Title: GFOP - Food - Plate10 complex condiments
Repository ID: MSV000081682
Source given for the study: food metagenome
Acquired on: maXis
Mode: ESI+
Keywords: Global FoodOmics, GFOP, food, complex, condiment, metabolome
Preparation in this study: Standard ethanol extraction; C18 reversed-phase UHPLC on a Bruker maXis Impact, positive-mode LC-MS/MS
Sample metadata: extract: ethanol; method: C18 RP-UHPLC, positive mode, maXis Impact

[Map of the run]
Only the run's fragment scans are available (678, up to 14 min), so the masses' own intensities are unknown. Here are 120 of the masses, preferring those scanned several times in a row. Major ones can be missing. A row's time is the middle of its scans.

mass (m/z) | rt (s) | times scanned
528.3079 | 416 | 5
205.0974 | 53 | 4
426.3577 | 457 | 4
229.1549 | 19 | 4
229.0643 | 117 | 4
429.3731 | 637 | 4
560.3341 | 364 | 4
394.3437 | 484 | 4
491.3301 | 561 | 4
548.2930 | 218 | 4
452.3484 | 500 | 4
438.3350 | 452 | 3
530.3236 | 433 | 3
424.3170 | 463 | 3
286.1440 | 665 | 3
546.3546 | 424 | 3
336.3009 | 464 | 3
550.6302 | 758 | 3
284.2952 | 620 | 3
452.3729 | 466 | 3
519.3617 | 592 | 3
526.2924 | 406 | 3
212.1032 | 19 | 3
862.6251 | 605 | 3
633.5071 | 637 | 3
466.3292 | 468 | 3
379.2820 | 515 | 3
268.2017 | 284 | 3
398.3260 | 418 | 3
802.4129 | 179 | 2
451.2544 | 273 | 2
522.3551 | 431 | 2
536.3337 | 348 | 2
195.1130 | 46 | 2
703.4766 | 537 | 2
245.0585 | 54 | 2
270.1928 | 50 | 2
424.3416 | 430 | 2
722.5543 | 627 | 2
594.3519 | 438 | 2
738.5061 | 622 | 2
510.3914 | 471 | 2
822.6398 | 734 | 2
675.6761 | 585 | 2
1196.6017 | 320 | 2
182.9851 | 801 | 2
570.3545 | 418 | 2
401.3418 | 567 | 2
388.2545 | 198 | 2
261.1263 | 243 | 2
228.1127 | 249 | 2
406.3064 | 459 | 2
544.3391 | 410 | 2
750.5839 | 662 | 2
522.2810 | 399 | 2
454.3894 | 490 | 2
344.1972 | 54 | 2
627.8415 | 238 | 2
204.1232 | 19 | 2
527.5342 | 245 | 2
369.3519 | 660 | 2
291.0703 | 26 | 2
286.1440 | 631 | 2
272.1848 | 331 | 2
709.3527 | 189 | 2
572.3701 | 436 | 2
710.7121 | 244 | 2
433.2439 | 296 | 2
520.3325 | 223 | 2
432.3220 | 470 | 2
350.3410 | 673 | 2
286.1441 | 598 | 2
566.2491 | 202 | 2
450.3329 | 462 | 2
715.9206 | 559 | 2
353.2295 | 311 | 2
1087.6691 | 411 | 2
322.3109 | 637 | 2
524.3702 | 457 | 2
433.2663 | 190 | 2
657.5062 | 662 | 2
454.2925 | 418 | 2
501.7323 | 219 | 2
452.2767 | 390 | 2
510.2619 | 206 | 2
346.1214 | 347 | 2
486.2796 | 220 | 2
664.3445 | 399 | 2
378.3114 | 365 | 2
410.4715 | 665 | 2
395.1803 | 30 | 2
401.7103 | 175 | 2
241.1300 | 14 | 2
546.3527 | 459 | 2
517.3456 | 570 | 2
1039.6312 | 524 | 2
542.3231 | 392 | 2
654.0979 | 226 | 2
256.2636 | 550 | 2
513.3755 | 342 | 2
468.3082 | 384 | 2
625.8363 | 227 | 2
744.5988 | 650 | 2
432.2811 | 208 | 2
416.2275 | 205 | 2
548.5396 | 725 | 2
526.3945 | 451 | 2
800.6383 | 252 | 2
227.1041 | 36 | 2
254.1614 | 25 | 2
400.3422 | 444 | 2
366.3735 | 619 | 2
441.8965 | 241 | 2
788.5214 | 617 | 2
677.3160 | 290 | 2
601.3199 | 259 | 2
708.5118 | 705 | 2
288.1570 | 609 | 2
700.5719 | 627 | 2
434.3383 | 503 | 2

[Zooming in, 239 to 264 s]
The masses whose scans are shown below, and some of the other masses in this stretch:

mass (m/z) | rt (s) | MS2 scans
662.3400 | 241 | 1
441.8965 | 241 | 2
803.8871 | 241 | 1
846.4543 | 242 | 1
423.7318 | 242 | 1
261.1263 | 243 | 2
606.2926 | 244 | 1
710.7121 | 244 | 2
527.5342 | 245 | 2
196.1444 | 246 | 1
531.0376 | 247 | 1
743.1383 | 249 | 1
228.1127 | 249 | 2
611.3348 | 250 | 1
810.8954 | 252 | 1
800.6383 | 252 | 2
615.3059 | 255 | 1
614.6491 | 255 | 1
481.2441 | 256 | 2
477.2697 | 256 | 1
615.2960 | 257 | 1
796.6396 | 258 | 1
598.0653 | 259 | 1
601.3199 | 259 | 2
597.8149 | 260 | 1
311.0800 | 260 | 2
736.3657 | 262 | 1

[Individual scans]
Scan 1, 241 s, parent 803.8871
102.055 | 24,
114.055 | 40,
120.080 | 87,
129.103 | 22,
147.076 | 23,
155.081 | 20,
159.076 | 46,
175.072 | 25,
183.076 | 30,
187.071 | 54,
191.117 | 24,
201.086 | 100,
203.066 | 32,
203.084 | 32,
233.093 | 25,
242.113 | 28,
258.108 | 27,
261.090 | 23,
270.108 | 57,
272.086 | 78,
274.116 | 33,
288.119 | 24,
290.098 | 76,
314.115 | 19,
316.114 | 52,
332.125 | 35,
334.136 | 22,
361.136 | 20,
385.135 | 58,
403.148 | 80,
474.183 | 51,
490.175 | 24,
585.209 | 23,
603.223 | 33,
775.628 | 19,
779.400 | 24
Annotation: Fragments with one fitting formula: 159.076 C6H11N2O3+, 147.076 C5H11N2O3+, 129.103 C6H13N2O+, 114.055 C5H8NO2+, 102.055 C4H8NO2+. No confident formula. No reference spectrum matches.

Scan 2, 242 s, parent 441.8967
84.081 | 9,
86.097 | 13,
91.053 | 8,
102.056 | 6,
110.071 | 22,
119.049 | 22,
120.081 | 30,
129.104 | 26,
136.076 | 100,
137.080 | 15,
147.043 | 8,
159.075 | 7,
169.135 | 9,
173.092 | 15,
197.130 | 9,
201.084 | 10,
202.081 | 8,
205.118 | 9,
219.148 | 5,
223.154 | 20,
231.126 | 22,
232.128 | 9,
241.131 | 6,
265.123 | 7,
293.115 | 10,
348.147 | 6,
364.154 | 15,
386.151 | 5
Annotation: Fragments with one fitting formula: 173.092 C7H13N2O3+, 120.081 C8H10N+, 110.071 C5H8N3+, 86.097 C5H12N+, 84.081 C5H10N+. Possible markers: 120.081 (phenylalanine immonium), 110.071 (histidine immonium). No confident formula. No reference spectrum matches.

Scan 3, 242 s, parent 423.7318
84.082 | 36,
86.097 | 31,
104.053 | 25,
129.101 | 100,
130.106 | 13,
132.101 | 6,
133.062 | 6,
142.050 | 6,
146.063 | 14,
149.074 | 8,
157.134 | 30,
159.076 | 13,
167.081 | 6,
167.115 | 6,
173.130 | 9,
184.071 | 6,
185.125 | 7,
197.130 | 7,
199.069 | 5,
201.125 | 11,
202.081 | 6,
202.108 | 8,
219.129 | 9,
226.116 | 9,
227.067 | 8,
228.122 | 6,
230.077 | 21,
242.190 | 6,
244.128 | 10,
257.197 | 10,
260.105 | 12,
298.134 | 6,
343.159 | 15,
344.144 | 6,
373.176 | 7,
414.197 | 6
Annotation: Fragments with one fitting formula: 159.076 C6H11N2O3+, 157.134 C8H17N2O+, 142.050 C6H8NO3+, 86.097 C5H12N+, 84.082 C5H10N+. Possible markers: 84.082 (lysine or pipecolate immonium). No confident formula. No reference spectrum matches.

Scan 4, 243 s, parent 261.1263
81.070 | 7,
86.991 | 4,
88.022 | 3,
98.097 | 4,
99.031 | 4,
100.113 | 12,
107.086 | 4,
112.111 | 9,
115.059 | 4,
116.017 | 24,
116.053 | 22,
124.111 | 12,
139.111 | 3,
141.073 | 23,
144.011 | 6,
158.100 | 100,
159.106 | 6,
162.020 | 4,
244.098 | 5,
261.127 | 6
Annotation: Peaks explained: 158.100 C8H16NS+, 141.073 C8H13S+, 116.053 C5H10NS+, 116.017 C4H6NOS+. [M+H]+ of C11H20N2O3S; probably 2-[(2-pentyl-1,3-thiazolidine-4-carbonyl)amino]acetic acid, CCCCCC1NC(C(=O)NCC(=O)O)CS1 or a near isomer. Confidence 0.77. Likely class: Carboxylic acids and derivatives.

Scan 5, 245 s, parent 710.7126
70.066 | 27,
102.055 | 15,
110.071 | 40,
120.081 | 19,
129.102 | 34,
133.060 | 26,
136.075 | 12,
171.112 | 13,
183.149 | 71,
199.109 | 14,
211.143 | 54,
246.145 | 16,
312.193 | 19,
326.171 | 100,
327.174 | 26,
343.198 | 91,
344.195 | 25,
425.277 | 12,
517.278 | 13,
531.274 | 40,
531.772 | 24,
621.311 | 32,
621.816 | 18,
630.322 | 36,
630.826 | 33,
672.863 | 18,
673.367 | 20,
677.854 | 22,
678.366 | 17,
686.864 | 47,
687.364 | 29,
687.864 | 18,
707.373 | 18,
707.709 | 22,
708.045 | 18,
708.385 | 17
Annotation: Fragments with one fitting formula: 120.081 C8H10N+, 110.071 C5H8N3+, 102.055 C4H8NO2+. Possible markers: 120.081 (phenylalanine immonium), 110.071 (histidine immonium). No confident formula. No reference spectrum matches.

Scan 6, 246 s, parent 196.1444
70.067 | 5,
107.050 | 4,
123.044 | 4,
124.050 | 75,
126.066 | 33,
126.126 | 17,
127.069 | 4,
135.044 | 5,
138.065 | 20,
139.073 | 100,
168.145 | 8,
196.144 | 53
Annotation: Fragment formulas: 126.066 C5H8N3O+, 124.050 C5H6N3O+. C10H18N3O+; most likely C10H17N3O as [M+H]+. No structure assigned. Confidence 0.93.
Candidates for C10H17N3O [M+H]+, with the chance of each: 0.15 CCCCCC=C1C(=O)NC(=N)N1C (in silico) | 0.06 4-[[methyl(pentyl)amino]methylidene]-1H-imidazol-5-one, CCCCCN(C)C=C1N=CNC1=O | 0.04 2-amino-4-methyl-5-(3-methylbutyl)-1H-pyrimidin-6-one, Cc1nc(N)[nH]c(=O)c1CCC(C)C | 0.75 not listed

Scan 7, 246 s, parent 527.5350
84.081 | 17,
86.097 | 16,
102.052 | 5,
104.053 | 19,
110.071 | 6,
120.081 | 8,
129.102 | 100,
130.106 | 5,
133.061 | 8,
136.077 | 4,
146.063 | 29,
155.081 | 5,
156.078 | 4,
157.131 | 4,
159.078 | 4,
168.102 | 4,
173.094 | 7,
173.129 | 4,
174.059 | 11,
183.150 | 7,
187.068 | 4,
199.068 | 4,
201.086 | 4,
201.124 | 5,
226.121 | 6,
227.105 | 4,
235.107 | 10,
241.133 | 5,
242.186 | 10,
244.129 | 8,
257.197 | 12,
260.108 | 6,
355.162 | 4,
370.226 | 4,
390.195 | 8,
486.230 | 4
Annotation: Fragments with one fitting formula: 120.081 C8H10N+, 110.071 C5H8N3+, 86.097 C5H12N+, 84.081 C5H10N+. Possible markers: 86.097 (leucine or isoleucine immonium), 84.081 (lysine or pipecolate immonium). No confident formula. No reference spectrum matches.

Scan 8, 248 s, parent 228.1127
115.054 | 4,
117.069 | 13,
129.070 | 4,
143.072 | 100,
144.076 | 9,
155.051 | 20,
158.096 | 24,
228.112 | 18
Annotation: Peaks explained: 158.096 C11H12N+, 117.069 C9H9+. C13H14N3O+; most likely C13H13N3O as [M+H]+. No structure assigned. Confidence 0.99. Likely class: Carboxylic acids and derivatives.
Candidates for C13H13N3O [M+H]+, with the chance of each: 0.11 CN1C(=CC=Cc2ccccc2)C(=O)N=C1N (in silico) | 0.89 not listed

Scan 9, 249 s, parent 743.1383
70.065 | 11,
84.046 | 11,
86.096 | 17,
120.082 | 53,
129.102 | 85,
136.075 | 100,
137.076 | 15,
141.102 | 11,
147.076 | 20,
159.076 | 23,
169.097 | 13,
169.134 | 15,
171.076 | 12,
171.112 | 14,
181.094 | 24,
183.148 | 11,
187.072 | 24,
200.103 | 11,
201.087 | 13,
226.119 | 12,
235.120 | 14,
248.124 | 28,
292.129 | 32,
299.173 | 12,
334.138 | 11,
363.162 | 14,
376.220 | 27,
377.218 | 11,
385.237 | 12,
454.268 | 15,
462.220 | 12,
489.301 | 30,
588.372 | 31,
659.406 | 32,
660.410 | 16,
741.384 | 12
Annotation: Fragments with one fitting formula: 159.076 C6H11N2O3+, 147.076 C5H11N2O3+, 129.102 C6H13N2O+, 120.082 C8H10N+, 86.096 C5H12N+. Possible markers: 120.082 (phenylalanine immonium), 86.096 (leucine or isoleucine immonium). No confident formula. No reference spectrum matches.

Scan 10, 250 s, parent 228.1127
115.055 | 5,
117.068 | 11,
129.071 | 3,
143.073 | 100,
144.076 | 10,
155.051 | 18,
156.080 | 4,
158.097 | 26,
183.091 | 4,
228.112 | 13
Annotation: Fragments: 158.097 C11H12N+, 115.055 C9H7+. C13H14N3O+; most likely C13H13N3O as [M+H]+. No structure assigned. Confidence 0.98. Likely class: Carboxylic acids and derivatives.
Candidates for C13H13N3O [M+H]+, with the chance of each: 0.11 CN1C(=CC=Cc2ccccc2)C(=O)N=C1N (in silico) | 0.89 not listed

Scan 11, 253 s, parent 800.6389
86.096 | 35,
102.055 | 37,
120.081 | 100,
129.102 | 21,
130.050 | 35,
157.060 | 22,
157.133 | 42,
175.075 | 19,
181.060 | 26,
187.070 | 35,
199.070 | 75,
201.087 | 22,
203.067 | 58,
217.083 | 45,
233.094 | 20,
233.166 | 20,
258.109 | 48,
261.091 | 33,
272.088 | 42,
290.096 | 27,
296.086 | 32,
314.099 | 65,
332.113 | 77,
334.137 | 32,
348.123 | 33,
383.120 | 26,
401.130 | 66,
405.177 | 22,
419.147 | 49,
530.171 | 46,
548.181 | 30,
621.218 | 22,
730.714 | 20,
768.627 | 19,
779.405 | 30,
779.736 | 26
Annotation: Fragments with one fitting formula: 130.050 C5H8NO3+, 129.102 C6H13N2O+, 120.081 C8H10N+, 102.055 C4H8NO2+, 86.096 C5H12N+. Possible markers: 120.081 (phenylalanine immonium), 86.096 (leucine or isoleucine immonium). No confident formula. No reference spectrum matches.

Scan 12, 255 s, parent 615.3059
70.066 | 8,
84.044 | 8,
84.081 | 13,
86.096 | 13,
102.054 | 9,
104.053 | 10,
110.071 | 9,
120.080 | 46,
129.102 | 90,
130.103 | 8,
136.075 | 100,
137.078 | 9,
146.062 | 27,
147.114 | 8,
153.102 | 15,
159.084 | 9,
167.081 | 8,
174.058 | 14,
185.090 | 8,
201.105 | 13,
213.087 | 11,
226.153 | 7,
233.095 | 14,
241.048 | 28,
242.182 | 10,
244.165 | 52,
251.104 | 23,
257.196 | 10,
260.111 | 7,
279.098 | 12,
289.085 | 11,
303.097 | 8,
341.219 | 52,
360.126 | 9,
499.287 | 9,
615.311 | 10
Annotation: Fragments with one fitting formula: 129.102 C6H13N2O+, 120.080 C8H10N+, 86.096 C5H12N+, 84.081 C5H10N+, 84.044 C4H6NO+. Possible markers: 120.080 (phenylalanine immonium). No confident formula. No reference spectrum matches.

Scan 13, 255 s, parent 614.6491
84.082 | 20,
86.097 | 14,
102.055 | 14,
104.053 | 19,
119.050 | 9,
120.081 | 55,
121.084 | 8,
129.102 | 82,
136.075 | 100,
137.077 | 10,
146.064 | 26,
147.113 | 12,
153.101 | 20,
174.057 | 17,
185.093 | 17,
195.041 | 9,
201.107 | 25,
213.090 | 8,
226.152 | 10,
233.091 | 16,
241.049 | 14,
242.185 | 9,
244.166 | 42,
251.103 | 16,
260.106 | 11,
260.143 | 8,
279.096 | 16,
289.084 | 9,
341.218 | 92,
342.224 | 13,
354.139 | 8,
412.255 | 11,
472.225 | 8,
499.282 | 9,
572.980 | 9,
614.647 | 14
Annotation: Fragments with one fitting formula: 147.113 C6H15N2O2+, 120.081 C8H10N+, 102.055 C4H8NO2+, 86.097 C5H12N+. Possible markers: 120.081 (phenylalanine immonium). No confident formula. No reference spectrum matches.

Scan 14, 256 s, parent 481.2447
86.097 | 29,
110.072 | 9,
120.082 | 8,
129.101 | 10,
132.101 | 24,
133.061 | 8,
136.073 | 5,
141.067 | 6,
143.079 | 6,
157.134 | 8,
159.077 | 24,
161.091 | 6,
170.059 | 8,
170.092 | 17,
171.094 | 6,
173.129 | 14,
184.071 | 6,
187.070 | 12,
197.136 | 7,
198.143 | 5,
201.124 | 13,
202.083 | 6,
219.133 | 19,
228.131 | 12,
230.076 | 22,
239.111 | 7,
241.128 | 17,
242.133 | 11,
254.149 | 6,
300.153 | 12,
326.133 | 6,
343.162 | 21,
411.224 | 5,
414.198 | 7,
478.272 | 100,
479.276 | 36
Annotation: Fragments with one fitting formula: 170.092 C7H12N3O2+, 157.134 C8H17N2O+, 120.082 C8H10N+, 86.097 C5H12N+. No confident formula. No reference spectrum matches.

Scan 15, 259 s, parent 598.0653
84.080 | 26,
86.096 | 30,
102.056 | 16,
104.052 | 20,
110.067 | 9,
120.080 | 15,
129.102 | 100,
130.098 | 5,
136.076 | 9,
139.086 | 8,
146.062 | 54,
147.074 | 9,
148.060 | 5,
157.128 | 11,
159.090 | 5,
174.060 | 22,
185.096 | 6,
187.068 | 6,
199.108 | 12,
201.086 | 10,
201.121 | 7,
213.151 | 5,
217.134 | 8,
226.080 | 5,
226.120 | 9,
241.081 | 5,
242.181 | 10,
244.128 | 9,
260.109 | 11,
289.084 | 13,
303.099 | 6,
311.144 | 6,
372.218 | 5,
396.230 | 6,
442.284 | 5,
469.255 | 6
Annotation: Fragments with one fitting formula: 120.080 C8H10N+, 102.056 C4H8NO2+, 86.096 C5H12N+, 84.080 C5H10N+. Possible markers: 120.080 (phenylalanine immonium), 86.096 (leucine or isoleucine immonium), 84.080 (lysine or pipecolate immonium). No confident formula. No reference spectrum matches.

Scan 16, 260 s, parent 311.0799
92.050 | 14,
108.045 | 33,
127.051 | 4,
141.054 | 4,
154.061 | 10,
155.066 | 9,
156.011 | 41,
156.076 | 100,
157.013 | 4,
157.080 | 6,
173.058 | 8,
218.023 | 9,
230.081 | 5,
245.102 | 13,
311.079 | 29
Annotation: Fragments: 245.102 C12H13N4O2+, 156.076 C6H10N3O2+, 156.011 C6H6NO2S+, 154.061 C6H8N3O2+, 108.045 C6H6NO+, 92.050 C6H6N+. [M+H]+ of C12H14N4O4S, probably Sulfadimethoxine, COc1cc(NS(=O)(=O)c2ccc(N)cc2)nc(OC)n1. Confidence 0.79.
Candidates for C12H14N4O4S [M+H]+, with the chance of each: 0.79 Sulfadimethoxine, COc1cc(NS(=O)(=O)c2ccc(N)cc2)nc(OC)n1 | 0.09 sulphamoprine, COc1cc(OC)nc(NS(=O)(=O)c2ccc(N)cc2)n1 | 0.05 Sulfadoxine, COc1ncnc(NS(=O)(=O)c2ccc(N)cc2)c1OC | 0.07 not listed

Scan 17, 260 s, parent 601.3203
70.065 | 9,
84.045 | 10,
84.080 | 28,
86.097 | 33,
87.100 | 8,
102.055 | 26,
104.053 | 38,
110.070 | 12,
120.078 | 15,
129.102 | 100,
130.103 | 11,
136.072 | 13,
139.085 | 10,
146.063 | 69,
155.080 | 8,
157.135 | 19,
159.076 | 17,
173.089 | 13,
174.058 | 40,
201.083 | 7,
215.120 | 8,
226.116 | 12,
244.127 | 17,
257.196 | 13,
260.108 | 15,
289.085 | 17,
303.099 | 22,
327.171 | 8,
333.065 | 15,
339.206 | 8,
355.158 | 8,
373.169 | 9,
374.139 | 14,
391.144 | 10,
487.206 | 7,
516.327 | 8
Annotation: Fragments with one fitting formula: 159.076 C6H11N2O3+, 102.055 C4H8NO2+, 86.097 C5H12N+, 84.080 C5H10N+, 84.045 C4H6NO+. Possible markers: 86.097 (leucine or isoleucine immonium), 84.080 (lysine or pipecolate immonium). No confident formula. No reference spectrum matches.

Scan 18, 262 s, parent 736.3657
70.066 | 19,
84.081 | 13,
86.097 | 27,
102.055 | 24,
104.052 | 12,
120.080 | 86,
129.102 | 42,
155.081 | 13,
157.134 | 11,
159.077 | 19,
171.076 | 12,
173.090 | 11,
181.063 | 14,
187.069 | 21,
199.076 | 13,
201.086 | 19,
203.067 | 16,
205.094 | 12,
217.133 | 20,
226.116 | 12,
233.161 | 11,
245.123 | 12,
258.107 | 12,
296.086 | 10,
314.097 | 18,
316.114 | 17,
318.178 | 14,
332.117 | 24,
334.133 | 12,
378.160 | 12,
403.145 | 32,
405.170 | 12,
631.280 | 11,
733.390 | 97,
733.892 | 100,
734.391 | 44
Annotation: Fragments with one fitting formula: 120.080 C8H10N+, 102.055 C4H8NO2+, 86.097 C5H12N+, 84.081 C5H10N+, 70.066 C4H8N+. Possible markers: 120.080 (phenylalanine immonium), 86.097 (leucine or isoleucine immonium), 70.066 (proline immonium). No confident formula. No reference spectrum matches.

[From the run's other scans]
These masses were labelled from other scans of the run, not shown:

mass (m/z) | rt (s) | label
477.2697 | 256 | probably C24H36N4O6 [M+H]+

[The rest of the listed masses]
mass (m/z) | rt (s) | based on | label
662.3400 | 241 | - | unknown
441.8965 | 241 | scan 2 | unknown
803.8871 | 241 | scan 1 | unknown
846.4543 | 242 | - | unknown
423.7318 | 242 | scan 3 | unknown
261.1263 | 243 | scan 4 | likely 2-[(2-pentyl-1,3-thiazolidine-4-carbonyl)amino]acetic acid or an isomer, C11H20N2O3S [M+H]+
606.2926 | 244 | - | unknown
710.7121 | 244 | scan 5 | unknown
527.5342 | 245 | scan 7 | unknown
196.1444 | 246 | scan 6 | probably C10H17N3O [M+H]+
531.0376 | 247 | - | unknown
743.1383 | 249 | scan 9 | unknown
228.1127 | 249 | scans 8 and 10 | probably C13H13N3O [M+H]+
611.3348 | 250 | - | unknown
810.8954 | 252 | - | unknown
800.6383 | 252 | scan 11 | unknown
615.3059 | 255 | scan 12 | unknown
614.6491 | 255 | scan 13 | unknown
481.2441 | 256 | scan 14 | unknown
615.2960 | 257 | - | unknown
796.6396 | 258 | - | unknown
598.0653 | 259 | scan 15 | unknown
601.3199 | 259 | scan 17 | unknown
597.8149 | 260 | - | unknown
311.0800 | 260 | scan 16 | likely Sulfadimethoxine, C12H14N4O4S [M+H]+, often an added standard
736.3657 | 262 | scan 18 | unknown